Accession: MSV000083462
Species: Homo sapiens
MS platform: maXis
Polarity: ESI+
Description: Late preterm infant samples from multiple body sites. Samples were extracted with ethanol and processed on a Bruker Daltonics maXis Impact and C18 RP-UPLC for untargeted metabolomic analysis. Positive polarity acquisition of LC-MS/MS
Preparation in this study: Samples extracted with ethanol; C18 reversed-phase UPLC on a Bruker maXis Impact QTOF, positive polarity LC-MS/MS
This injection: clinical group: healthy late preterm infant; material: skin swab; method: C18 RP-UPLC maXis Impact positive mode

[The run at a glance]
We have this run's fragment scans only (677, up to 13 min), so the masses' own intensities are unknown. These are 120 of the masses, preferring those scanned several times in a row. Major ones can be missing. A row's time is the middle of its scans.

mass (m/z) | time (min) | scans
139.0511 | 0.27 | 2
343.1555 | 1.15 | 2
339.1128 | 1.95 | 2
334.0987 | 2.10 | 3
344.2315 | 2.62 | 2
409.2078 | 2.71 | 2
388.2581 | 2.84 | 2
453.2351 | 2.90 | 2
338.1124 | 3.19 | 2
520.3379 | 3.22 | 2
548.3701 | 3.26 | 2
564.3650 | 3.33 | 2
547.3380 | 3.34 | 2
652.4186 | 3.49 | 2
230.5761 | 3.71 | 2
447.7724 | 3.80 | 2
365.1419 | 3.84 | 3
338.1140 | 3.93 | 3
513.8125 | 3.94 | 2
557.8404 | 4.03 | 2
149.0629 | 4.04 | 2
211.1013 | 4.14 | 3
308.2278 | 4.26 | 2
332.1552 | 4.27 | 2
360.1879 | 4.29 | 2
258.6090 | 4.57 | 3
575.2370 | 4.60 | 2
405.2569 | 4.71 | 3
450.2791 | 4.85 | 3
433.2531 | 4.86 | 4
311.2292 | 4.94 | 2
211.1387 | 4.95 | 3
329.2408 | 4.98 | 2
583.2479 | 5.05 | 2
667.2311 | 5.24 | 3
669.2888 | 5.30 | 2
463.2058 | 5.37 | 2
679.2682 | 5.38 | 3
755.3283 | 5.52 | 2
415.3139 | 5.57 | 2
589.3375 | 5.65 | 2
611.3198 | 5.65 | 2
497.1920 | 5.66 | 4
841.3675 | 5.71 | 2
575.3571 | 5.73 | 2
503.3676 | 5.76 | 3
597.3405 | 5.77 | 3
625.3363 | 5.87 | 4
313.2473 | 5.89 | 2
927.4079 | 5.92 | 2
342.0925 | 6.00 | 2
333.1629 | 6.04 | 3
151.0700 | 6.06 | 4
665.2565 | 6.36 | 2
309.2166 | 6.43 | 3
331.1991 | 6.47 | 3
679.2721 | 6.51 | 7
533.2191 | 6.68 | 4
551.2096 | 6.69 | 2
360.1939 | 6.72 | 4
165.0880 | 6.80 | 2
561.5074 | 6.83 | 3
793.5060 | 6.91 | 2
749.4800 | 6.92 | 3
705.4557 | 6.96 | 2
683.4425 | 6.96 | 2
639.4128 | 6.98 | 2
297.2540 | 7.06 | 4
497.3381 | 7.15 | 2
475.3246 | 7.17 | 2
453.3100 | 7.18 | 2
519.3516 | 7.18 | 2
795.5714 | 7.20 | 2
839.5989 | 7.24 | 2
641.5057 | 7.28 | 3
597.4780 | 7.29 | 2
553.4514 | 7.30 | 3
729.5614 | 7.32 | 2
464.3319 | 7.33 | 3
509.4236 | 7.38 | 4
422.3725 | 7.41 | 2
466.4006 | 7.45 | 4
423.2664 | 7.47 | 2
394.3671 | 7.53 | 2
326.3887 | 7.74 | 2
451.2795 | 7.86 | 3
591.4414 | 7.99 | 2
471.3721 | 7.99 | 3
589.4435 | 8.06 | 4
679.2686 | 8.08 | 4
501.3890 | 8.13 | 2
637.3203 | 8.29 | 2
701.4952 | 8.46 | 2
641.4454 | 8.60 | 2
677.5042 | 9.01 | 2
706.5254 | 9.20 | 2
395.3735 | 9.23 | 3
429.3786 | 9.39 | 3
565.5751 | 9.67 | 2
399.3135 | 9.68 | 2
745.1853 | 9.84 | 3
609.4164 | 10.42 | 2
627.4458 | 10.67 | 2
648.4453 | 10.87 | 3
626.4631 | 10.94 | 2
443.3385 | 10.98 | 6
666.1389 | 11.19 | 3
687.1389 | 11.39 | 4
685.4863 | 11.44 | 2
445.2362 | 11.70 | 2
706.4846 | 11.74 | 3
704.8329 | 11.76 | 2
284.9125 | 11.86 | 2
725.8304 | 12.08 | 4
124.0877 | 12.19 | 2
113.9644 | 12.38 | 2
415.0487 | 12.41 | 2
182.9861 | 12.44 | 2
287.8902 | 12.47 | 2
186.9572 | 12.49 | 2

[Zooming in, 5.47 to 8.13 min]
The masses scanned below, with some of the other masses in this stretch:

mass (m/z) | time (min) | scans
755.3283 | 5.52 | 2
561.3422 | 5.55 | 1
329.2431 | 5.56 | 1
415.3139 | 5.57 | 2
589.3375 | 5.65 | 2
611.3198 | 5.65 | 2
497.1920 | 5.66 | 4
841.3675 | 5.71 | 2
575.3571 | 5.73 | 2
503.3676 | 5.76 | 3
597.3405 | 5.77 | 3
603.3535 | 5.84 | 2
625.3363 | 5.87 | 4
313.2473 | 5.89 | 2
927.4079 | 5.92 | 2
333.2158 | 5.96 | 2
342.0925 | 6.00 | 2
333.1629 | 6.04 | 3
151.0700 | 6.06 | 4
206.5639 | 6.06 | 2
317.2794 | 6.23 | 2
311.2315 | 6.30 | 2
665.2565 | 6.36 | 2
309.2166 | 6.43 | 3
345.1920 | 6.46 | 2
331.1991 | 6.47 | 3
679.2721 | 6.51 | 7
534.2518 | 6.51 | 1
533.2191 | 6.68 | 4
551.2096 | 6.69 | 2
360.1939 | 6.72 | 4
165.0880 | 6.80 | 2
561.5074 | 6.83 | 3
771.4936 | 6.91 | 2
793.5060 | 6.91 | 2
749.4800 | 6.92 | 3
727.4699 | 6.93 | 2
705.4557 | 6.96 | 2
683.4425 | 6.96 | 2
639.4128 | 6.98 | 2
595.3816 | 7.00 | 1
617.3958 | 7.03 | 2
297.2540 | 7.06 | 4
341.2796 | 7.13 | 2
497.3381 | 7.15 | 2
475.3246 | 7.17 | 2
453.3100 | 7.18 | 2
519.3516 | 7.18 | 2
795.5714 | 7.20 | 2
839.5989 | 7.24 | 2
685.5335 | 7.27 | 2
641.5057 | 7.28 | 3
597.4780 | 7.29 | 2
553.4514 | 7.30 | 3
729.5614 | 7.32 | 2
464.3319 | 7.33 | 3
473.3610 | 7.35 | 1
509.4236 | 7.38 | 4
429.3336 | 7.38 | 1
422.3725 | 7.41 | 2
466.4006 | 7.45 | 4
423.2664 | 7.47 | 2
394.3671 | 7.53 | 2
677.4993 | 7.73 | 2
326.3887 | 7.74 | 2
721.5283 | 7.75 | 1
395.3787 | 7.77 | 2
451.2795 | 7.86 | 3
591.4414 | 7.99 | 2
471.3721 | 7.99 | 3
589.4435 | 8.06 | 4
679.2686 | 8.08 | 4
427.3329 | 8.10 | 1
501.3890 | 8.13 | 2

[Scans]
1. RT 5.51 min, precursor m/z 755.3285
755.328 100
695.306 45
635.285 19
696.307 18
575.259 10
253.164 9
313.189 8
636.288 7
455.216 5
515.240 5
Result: Neutral losses: C2H4O2 to 695.306, C6H12O6 to 575.259.

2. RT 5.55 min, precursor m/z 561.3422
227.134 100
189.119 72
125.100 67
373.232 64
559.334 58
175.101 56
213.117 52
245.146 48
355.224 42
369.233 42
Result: Not annotated.

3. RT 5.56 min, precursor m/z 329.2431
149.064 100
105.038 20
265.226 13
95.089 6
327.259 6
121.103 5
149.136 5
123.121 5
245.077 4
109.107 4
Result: Best ion formula, uncertain: C17H33N2O4+. This scan alone may not settle the call. Much of the strong signal is not assigned to this ion.

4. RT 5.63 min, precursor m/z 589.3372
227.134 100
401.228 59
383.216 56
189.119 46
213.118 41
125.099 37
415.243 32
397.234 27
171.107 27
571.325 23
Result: Neutral losses: H2O to 571.325.

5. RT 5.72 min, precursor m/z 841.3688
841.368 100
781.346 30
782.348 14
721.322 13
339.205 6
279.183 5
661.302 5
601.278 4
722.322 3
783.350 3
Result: Neutral losses: C2H4O2 to 781.346, C6H12O6 to 661.302.

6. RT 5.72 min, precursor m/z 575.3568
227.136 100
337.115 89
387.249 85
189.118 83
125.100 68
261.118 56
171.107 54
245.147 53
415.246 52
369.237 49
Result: No confident match or formula.

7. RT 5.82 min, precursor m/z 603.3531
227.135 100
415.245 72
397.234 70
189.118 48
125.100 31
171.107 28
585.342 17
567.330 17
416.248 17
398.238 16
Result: Neutral losses: H2O to 585.342, 2 H2O to 567.330.

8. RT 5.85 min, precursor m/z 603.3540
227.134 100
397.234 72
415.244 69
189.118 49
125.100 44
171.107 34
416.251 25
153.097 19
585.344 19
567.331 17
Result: Neutral losses: H2O to 585.344, 2 H2O to 567.331.

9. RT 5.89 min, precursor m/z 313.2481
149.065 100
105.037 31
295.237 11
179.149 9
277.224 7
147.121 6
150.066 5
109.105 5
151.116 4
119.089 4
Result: Best ion formula, uncertain: C17H33N2O3+. This ion alone may not settle the call. Much of the strong signal is not assigned to this ion.

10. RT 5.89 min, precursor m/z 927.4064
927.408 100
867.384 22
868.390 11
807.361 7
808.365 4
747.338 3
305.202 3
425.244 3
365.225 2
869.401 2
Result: Neutral losses: C2H4O2 to 867.384, C6H12O6 to 747.338.

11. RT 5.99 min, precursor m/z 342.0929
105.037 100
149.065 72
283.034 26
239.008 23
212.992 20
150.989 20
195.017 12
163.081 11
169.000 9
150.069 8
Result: Unassigned.

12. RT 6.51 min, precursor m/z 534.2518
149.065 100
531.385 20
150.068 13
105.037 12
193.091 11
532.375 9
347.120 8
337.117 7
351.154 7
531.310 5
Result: Candidate ion formulas, none certain: C28H40NO7S+, score 0.10.

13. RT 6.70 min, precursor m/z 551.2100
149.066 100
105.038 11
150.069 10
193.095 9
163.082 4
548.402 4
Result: Candidate ion formulas, none certain: C27H36KN4O4S+, score 0.62. Top candidate: [M+K]+ of C27H36N4O4S. If C27H36KN4O4S+: fragments: 193.095 C5H13N4O4+, 105.038 C4H9OS+.

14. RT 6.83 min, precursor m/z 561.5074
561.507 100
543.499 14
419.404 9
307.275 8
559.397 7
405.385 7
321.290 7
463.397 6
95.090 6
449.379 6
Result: Candidate ion formulas, none certain: C34H65N4O2+, score 0.12. Neutral losses: H2O to 543.499.

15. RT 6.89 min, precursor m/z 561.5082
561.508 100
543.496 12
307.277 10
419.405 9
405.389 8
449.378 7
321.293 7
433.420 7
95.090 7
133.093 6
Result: Neutral losses: H2O to 543.496.

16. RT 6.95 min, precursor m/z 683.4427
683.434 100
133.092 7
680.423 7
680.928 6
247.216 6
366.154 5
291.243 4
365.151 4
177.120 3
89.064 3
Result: Best ion formula, uncertain: C35H64NaO11+. This scan alone may not settle the call.

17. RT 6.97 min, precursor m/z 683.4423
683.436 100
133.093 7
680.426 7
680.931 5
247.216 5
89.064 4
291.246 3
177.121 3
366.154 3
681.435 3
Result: Best ion formula, uncertain: C35H64NaO11+. This scan alone may not settle the call.

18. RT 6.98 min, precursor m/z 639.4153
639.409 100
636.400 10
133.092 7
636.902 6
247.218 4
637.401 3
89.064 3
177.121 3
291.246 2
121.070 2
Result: Best ion formula, uncertain: C33H60NaO10+. This scan alone may not settle the call.

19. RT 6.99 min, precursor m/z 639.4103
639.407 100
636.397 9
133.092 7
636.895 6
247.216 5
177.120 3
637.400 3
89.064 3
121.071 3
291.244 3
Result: Best ion formula, uncertain: C33H60NaO10+. This scan alone may not settle the call.

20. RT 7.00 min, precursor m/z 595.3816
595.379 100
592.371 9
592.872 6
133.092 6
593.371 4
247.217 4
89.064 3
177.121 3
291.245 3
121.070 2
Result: Best ion formula, uncertain: C31H56NaO9+. This scan alone may not settle the call.

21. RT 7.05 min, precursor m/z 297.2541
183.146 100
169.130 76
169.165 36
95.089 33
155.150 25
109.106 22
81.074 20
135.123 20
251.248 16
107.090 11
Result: Neutral losses: CH2O2 to 251.248.

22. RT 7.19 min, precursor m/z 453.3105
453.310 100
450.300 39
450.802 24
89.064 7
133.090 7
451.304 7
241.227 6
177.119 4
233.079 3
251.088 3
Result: Best ion formula, uncertain: C22H45O9+. This spectrum alone may not be enough to confirm it.

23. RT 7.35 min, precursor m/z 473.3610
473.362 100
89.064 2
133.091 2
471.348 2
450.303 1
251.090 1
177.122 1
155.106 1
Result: Best ion formula, uncertain: C30H49O4+.

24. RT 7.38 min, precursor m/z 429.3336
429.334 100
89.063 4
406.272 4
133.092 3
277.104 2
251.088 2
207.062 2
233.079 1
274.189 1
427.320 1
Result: Best ion formula, uncertain: C23H45N2O5+. This ion alone may not settle the call.

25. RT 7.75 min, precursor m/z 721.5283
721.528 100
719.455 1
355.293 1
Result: Best ion formula, uncertain: C40H74NaO9+. This ion alone may not settle the call.

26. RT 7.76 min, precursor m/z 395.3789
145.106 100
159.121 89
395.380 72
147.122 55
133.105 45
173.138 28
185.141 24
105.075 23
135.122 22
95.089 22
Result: Not annotated.

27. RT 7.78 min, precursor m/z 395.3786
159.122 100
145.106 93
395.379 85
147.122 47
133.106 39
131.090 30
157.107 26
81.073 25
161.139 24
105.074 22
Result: No confident match or formula.

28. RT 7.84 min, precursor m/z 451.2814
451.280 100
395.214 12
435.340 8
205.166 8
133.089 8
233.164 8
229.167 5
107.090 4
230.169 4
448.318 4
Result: Best ion formula, uncertain: C27H40NaO4+. This ion alone may not settle the call.

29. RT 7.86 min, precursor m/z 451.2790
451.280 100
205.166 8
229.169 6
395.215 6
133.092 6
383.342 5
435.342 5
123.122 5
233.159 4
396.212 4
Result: Best ion formula, uncertain: C27H40NaO4+. This ion alone may not settle the call.

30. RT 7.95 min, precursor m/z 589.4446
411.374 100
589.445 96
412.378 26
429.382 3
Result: Candidate ion formulas, none certain: C31H61N2O8+, score 0.10.

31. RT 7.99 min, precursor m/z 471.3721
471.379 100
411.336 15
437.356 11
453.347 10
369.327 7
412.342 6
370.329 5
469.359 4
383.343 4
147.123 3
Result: Unknown.

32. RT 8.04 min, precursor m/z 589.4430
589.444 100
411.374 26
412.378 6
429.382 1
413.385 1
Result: Candidate ion formulas, none certain: C31H61N2O8+, score 0.22.

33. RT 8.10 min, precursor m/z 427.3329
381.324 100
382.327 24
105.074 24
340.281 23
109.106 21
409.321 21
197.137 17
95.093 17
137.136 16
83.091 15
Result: Candidate ion formulas, none certain: C27H43N2O2+, score 0.76. Top candidate: [M+H]+ of C27H42N2O2. If C27H43N2O2+: fragments: 409.321 C27H41N2O+, 381.324 C26H41N2+. Neutral losses: H2O to 409.321.

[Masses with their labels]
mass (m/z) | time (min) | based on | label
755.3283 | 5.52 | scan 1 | no label
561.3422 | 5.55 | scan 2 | no label
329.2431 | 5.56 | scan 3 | tentatively C17H33N2O4+ (the spectrum may be mixed)
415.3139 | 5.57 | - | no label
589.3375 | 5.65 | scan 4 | no label
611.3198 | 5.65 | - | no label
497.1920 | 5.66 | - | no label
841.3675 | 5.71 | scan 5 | no label
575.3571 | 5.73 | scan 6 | no label
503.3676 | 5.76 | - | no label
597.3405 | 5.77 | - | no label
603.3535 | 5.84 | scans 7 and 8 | no label
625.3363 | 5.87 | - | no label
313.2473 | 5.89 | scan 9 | tentatively C17H33N2O3+ (the spectrum may be mixed)
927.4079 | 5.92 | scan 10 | no label
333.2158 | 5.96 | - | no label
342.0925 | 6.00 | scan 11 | no label
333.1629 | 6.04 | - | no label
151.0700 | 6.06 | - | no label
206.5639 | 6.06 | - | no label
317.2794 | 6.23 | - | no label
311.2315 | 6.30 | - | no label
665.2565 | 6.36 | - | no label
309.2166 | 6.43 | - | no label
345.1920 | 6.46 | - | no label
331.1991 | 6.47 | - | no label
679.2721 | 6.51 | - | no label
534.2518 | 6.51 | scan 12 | no label
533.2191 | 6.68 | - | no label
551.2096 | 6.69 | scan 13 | no label
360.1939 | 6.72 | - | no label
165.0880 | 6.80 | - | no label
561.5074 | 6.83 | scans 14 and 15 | no label
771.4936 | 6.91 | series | probably a PEG-type polymer or detergent, one of a series with steps of C2H4O
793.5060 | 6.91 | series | probably a PEG-type polymer or detergent, one of a series with steps of C2H4O
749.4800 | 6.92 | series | probably a PEG-type polymer or detergent, one of a series with steps of C2H4O
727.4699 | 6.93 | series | probably a PEG-type polymer or detergent, one of a series with steps of C2H4O
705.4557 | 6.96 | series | probably a PEG-type polymer or detergent, one of a series with steps of C2H4O
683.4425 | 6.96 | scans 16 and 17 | tentatively C35H64NaO11+, in a PEG-type series, so probably a contaminant
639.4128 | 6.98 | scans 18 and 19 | tentatively C33H60NaO10+, in a PEG-type series, so probably a contaminant
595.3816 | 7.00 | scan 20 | tentatively C31H56NaO9+
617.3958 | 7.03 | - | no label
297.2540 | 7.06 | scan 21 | no label
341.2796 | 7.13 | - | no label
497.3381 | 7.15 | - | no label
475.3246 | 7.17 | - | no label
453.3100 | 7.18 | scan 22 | tentatively C22H45O9+
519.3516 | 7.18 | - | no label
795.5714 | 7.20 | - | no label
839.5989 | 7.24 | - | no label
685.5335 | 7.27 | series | probably a PEG-type polymer or detergent, one of a series with steps of C2H4O
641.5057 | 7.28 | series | probably a PEG-type polymer or detergent, one of a series with steps of C2H4O
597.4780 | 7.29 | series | probably a PEG-type polymer or detergent, one of a series with steps of C2H4O
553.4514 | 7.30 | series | probably a PEG-type polymer or detergent, one of a series with steps of C2H4O
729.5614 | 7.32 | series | probably a PEG-type polymer or detergent, one of a series with steps of C2H4O
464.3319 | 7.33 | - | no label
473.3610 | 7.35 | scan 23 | tentatively C30H49O4+
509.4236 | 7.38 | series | probably a PEG-type polymer or detergent, one of a series with steps of C2H4O
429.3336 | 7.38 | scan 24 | tentatively C23H45N2O5+
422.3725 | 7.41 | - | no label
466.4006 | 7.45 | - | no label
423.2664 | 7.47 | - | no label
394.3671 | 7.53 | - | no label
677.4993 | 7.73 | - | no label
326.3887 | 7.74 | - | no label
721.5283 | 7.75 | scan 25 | tentatively C40H74NaO9+
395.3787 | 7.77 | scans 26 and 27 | no label
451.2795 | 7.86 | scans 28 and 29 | tentatively C27H40NaO4+
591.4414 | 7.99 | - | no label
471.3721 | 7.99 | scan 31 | no label
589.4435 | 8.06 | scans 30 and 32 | no label
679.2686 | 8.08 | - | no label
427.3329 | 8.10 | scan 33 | no label
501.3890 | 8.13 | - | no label